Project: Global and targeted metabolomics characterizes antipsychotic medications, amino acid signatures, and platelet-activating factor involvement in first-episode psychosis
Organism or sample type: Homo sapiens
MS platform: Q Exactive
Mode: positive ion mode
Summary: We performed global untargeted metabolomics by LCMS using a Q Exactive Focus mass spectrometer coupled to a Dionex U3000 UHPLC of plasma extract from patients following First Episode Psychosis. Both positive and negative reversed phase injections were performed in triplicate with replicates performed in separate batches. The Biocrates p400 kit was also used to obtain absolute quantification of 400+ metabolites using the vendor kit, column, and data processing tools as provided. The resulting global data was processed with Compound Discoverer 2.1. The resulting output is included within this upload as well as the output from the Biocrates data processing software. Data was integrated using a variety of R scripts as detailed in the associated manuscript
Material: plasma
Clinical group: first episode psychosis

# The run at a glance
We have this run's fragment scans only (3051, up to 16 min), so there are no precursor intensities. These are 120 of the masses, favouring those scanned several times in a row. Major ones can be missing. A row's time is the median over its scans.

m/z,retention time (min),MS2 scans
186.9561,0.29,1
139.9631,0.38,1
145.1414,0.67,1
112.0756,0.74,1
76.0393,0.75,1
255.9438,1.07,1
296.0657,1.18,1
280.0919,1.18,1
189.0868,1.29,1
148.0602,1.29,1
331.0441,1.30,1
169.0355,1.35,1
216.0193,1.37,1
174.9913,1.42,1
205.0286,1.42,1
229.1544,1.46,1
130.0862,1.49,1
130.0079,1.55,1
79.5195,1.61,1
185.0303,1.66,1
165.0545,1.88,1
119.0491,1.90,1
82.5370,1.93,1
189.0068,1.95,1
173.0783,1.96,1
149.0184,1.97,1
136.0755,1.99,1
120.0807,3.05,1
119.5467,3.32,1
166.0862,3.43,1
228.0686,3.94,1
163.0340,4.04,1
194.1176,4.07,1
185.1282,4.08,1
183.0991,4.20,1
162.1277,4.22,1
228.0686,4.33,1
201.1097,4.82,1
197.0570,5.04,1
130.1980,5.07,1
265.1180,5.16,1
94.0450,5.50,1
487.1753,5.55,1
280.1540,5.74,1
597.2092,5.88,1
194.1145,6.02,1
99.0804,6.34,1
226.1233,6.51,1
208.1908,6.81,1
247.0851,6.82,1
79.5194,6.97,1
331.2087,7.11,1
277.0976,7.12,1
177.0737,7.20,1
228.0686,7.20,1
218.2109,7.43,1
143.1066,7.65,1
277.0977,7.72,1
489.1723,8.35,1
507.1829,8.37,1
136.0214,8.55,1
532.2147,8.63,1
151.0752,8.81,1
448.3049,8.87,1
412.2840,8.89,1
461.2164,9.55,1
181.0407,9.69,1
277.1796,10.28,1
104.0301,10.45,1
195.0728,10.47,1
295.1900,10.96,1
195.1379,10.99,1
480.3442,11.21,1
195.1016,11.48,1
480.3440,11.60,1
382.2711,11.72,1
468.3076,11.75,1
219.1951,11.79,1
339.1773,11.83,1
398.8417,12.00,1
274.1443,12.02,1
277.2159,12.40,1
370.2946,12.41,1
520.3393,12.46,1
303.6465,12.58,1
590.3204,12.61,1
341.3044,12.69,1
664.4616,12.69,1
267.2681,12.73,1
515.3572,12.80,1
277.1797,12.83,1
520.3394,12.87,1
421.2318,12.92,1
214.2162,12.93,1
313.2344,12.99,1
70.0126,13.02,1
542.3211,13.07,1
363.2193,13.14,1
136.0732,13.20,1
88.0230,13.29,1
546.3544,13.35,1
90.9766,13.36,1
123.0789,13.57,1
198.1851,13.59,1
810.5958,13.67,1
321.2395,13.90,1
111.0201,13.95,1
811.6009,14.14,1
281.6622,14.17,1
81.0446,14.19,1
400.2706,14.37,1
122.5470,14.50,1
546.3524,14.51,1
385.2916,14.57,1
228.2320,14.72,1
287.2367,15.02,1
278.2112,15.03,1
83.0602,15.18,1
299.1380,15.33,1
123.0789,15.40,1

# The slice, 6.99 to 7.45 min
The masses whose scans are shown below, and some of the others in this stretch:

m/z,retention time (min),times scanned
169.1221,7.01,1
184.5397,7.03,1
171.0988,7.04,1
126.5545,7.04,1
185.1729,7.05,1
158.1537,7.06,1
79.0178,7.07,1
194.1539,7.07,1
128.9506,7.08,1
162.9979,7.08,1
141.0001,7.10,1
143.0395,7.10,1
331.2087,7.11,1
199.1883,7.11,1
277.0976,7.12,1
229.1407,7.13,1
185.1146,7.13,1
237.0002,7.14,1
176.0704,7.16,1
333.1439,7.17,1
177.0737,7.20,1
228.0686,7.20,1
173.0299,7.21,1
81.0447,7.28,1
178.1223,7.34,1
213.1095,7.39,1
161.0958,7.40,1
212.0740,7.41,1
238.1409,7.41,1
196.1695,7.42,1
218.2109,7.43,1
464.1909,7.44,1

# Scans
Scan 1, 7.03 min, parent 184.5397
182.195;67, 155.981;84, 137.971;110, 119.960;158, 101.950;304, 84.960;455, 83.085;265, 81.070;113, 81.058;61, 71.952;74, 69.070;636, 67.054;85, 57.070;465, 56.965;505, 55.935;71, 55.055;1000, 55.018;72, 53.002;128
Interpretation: Unknown.

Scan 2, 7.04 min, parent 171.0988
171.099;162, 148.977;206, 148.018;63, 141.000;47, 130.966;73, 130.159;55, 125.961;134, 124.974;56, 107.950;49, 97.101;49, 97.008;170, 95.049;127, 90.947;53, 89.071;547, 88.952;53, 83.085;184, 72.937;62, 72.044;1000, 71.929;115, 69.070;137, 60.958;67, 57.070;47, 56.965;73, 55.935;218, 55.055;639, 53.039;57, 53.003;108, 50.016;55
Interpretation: Unassigned.

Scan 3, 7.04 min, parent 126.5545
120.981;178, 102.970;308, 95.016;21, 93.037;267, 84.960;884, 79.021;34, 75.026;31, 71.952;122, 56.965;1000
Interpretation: Likely inorganic or metal-containing ion. Estimated probability 0.80.

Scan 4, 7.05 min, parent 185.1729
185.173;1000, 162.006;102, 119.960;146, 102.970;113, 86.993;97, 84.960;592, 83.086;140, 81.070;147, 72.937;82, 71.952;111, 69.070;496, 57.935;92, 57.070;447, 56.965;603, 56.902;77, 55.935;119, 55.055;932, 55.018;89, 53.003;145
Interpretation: Best ion formula, uncertain: C11H22NO+. What was isolated is the M+1 isotope of that ion. Estimated probability 0.73.

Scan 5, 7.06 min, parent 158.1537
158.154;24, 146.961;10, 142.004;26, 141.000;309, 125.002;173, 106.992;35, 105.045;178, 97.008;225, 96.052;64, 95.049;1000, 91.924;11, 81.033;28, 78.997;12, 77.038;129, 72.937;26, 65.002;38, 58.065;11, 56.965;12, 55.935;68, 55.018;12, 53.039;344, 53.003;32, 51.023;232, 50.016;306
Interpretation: Best ion formula, uncertain: C9H20NO+. This spectrum alone may not be enough to confirm it. Some main peaks are unassigned, so the spectrum may be mixed.

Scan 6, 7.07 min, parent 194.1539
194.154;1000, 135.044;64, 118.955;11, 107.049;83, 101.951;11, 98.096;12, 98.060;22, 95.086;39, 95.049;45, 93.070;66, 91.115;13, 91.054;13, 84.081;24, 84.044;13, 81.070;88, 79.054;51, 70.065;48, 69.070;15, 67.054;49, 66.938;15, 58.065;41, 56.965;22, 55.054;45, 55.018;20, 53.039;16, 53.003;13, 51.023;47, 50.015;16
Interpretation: Ion C12H20NO+, likely [M+H]+ of C12H19NO; structure open. Estimated probability 0.73.
Peak formulas, by exact mass: 194.154: precursor; 107.049: C7H7O+ (C5H13N lost); 98.096: C6H12N+ (C6H8O lost); 98.060: C5H8NO+ (C7H12 lost); 95.086: C7H11+ (C5H9NO lost); 95.049: C6H7O+ (C6H13N lost); 93.070: C7H9+ (C5H11NO lost); 91.054: C7H7+ (C5H13NO lost); 84.081: C5H10N+ (C7H10O lost); 84.044: C4H6NO+ (C8H14 lost); 81.070: C6H9+ (C6H11NO lost); 79.054: C6H7+ (C6H13NO lost); 70.065: C4H8N+ (C8H12O lost); 69.070: C5H9+ (C7H11NO lost); 67.054: C5H7+ (C7H13NO lost); 58.065: C3H8N+ (C9H12O lost); 55.054: C4H7+ (C8H13NO lost); 55.018: C3H3O+ (C9H17N lost); 53.039: C4H5+ (C8H15NO lost); 53.003: C3HO+ (C9H19N lost); 51.023: C4H3+ (C8H17NO lost); 50.015: C4H2+•
Ranked candidates for C12H19NO [M+H]+: 1-azatricyclo[7.3.1.05,13]tridecan-2-one, O=C1CCC2CCCC3CCCN1C32: 16%; not listed: 84%

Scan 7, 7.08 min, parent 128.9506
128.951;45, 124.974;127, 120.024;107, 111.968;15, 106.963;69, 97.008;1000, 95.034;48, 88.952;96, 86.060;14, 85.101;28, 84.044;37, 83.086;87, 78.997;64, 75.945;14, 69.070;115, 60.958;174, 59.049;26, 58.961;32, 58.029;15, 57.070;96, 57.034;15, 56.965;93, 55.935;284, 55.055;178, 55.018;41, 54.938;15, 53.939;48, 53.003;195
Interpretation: Probably not a sample metabolite as such: iron adduct ion, FeC2H3NO2+. Estimated probability 0.97.

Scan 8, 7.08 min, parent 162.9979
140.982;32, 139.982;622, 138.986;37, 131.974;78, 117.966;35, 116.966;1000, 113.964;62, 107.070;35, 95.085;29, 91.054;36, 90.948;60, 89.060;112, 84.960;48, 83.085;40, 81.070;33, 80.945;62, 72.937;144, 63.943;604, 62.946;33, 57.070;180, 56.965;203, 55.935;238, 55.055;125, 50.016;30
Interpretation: Likely inorganic or metal-containing ion. Estimated probability 0.80.

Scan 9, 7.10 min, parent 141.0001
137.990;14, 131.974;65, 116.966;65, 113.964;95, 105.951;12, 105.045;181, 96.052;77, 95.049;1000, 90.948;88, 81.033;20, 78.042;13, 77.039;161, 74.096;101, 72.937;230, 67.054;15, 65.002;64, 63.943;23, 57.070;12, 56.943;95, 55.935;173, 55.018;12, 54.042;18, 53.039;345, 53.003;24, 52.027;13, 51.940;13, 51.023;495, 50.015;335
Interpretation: Composition C6H5O2S+; not identified further. Possibly formed in the source. Some main peaks are unassigned, so the spectrum may be mixed.

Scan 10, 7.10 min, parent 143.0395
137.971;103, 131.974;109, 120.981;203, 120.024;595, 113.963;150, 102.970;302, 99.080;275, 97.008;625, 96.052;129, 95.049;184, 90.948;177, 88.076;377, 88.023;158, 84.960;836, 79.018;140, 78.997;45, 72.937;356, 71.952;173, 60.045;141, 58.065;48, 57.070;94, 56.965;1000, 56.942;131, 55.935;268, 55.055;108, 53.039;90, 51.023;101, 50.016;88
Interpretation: Small ions: 95.049 C6H7O+.

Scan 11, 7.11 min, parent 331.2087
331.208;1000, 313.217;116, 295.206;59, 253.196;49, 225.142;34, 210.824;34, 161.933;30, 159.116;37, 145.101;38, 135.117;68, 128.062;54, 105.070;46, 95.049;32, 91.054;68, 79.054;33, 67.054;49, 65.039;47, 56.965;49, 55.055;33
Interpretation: Ion C15H32NaO6+, likely [M+Na]+ of C15H32O6; structure open. Another ion of the same compound would help confirm this. Estimated probability 0.86.
Peak formulas, by exact mass: 331.208: precursor; 159.116: C12H15+; 145.101: C11H13+; 135.117: C10H15+; 105.070: C8H9+; 95.049: C6H7O+; 91.054: C7H7+; 79.054: C6H7+; 67.054: C5H7+; 65.039: C5H5+; 55.055: C4H7+

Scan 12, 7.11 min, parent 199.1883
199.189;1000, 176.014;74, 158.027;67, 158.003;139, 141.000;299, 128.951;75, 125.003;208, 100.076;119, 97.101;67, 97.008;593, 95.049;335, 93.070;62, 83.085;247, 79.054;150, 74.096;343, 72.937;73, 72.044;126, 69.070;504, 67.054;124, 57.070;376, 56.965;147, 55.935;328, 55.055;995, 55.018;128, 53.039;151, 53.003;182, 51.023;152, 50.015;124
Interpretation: Small ions: 74.096 C4H12N+.

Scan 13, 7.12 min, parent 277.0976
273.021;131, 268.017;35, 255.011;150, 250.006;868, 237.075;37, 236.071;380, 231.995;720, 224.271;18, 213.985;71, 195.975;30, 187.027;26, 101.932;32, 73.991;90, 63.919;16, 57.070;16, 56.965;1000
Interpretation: Probably not a sample metabolite as such: calcium adduct ion, CaC14H18N2Na+. Estimated probability 0.79.

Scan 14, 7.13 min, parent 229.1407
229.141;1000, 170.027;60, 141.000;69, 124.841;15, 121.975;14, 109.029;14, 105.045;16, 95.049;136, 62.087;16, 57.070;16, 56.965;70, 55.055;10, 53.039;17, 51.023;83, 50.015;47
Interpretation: Ion C10H22NaO4+, likely [M+Na]+ of C10H22O4; structure open. Another ion of the same compound would help confirm this. Estimated probability 0.73.
Peak formulas, by exact mass: 229.141: precursor; 95.049: C6H7O+; 57.070: C4H9+ (C6H13NaO4 lost); 55.055: C4H7+; 53.039: C4H5+; 51.023: C4H3+; 50.015: C4H2+•

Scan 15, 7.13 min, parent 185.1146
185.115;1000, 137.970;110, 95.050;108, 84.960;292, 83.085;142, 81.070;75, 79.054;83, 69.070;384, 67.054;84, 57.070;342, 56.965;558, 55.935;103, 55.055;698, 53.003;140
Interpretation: Best ion formula, uncertain: C8H18NaO3+. A better scan would help confirm this. Estimated probability 0.74.
Peak formulas, by exact mass: 185.115: precursor; 83.085: C6H11+; 81.070: C6H9+; 79.054: C6H7+; 69.070: C5H9+; 67.054: C5H7+; 57.070: C4H9+ (C4H9NaO3 lost); 55.055: C4H7+

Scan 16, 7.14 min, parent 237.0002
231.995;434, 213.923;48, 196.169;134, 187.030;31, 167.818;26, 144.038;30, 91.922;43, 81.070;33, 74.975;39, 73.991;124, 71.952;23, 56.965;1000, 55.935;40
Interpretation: Probably not a sample metabolite as such: calcium adduct ion, CaC8H9N2O2S+. Estimated probability 0.56.

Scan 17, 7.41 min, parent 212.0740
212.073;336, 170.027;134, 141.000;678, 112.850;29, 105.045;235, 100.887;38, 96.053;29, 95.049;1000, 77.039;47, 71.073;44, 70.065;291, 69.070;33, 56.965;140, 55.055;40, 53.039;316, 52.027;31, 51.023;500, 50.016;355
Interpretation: Best ion formula, uncertain: C10H14NO2S+. Estimated probability 0.54.
Peak formulas, by exact mass: 212.073: precursor; 170.027: C7H8NO2S+ (C3H6 lost); 141.000: C6H5O2S+ (C4H9N lost); 95.049: C6H7O+ (C4H7NOS lost); 77.039: C6H5+ (C4H9NO2S lost); 70.065: C4H8N+ (C6H6O2S lost); 55.055: C4H7+ (C6H7NO2S lost); 53.039: C4H5+ (C6H9NO2S lost); 51.023: C4H3+ (C6H11NO2S lost); 50.016: C4H2+•
Ranked candidates for C10H13NO2S [M+H]+: 1-(benzenesulfonyl)pyrrolidine, O=S(=O)(c1ccccc1)N1CCCC1: 44%; not listed: 56%

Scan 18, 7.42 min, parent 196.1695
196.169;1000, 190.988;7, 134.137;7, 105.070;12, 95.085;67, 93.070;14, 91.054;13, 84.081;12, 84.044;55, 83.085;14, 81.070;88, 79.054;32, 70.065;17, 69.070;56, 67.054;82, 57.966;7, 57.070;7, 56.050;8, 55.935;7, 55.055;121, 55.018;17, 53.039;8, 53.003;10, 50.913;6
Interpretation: Ion C12H22NO+, likely [M+H]+ of C12H21NO; structure open. Estimated probability 0.75.
Peak formulas, by exact mass: 196.169: precursor; 105.070: C8H9+; 95.085: C7H11+ (C5H11NO lost); 93.070: C7H9+ (C5H13NO lost); 91.054: C7H7+; 84.081: C5H10N+ (C7H12O lost); 84.044: C4H6NO+ (C8H16 lost); 83.085: C6H11+ (C6H11NO lost); 81.070: C6H9+ (C6H13NO lost); 79.054: C6H7+ (C6H15NO lost); 70.065: C4H8N+ (C8H14O lost); 69.070: C5H9+ (C7H13NO lost); 67.054: C5H7+ (C7H15NO lost); 57.070: C4H9+ (C8H13NO lost); 56.050: C3H6N+ (C9H16O lost); 55.055: C4H7+ (C8H15NO lost); 55.018: C3H3O+ (C9H19N lost); 53.039: C4H5+ (C8H17NO lost); 53.003: C3HO+ (C9H21N lost)
Ranked candidates for C12H21NO [M+H]+: 5-[(E)-oct-1-enyl]pyrrolidin-2-one, CCCCCCC=CC1CCC(=O)N1: 17%; not listed: 83%

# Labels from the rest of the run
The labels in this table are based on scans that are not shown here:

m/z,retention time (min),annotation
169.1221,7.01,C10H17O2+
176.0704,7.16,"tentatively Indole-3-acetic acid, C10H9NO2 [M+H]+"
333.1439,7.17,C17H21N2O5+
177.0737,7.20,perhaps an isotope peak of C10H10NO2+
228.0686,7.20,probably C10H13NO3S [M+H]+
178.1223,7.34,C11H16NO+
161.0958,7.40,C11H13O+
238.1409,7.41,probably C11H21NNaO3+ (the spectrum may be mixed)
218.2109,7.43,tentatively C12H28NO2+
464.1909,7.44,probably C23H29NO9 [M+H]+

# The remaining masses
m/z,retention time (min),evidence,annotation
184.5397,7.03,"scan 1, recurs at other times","unknown (perhaps background, or a peak's tail)"
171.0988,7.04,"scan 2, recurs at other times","unknown (perhaps background, or a peak's tail)"
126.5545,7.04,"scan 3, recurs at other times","probably an inorganic or metal-containing ion (perhaps background, or a peak's tail)"
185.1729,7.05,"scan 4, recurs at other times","perhaps an isotope peak of C11H22NO+ (perhaps background, or a peak's tail)"
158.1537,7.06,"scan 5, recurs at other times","tentatively C9H20NO+ (the spectrum may be mixed) (perhaps background, or a peak's tail)"
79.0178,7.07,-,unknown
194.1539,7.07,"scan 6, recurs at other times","probably C12H19NO [M+H]+ (perhaps background, or a peak's tail)"
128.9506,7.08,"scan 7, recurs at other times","probably an iron adduct ion (perhaps background, or a peak's tail)"
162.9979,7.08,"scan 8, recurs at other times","probably an inorganic or metal-containing ion (perhaps background, or a peak's tail)"
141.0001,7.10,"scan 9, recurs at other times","probably C6H5O2S+ (the spectrum may be mixed) (perhaps background, or a peak's tail)"
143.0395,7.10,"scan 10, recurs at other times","unknown (perhaps background, or a peak's tail)"
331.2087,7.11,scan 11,probably C15H32O6 [M+Na]+
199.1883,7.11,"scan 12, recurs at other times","unknown (perhaps background, or a peak's tail)"
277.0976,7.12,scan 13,probably a calcium adduct ion
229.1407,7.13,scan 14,probably C10H22O4 [M+Na]+
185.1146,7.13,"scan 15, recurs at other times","tentatively C8H18NaO3+ (perhaps background, or a peak's tail)"
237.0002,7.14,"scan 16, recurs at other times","probably a calcium adduct ion (perhaps background, or a peak's tail)"
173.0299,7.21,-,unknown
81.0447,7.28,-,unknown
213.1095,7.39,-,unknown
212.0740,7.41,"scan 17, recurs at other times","tentatively C10H14NO2S+ (perhaps background, or a peak's tail)"
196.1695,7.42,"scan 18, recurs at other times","probably C12H21NO [M+H]+ (perhaps background, or a peak's tail)"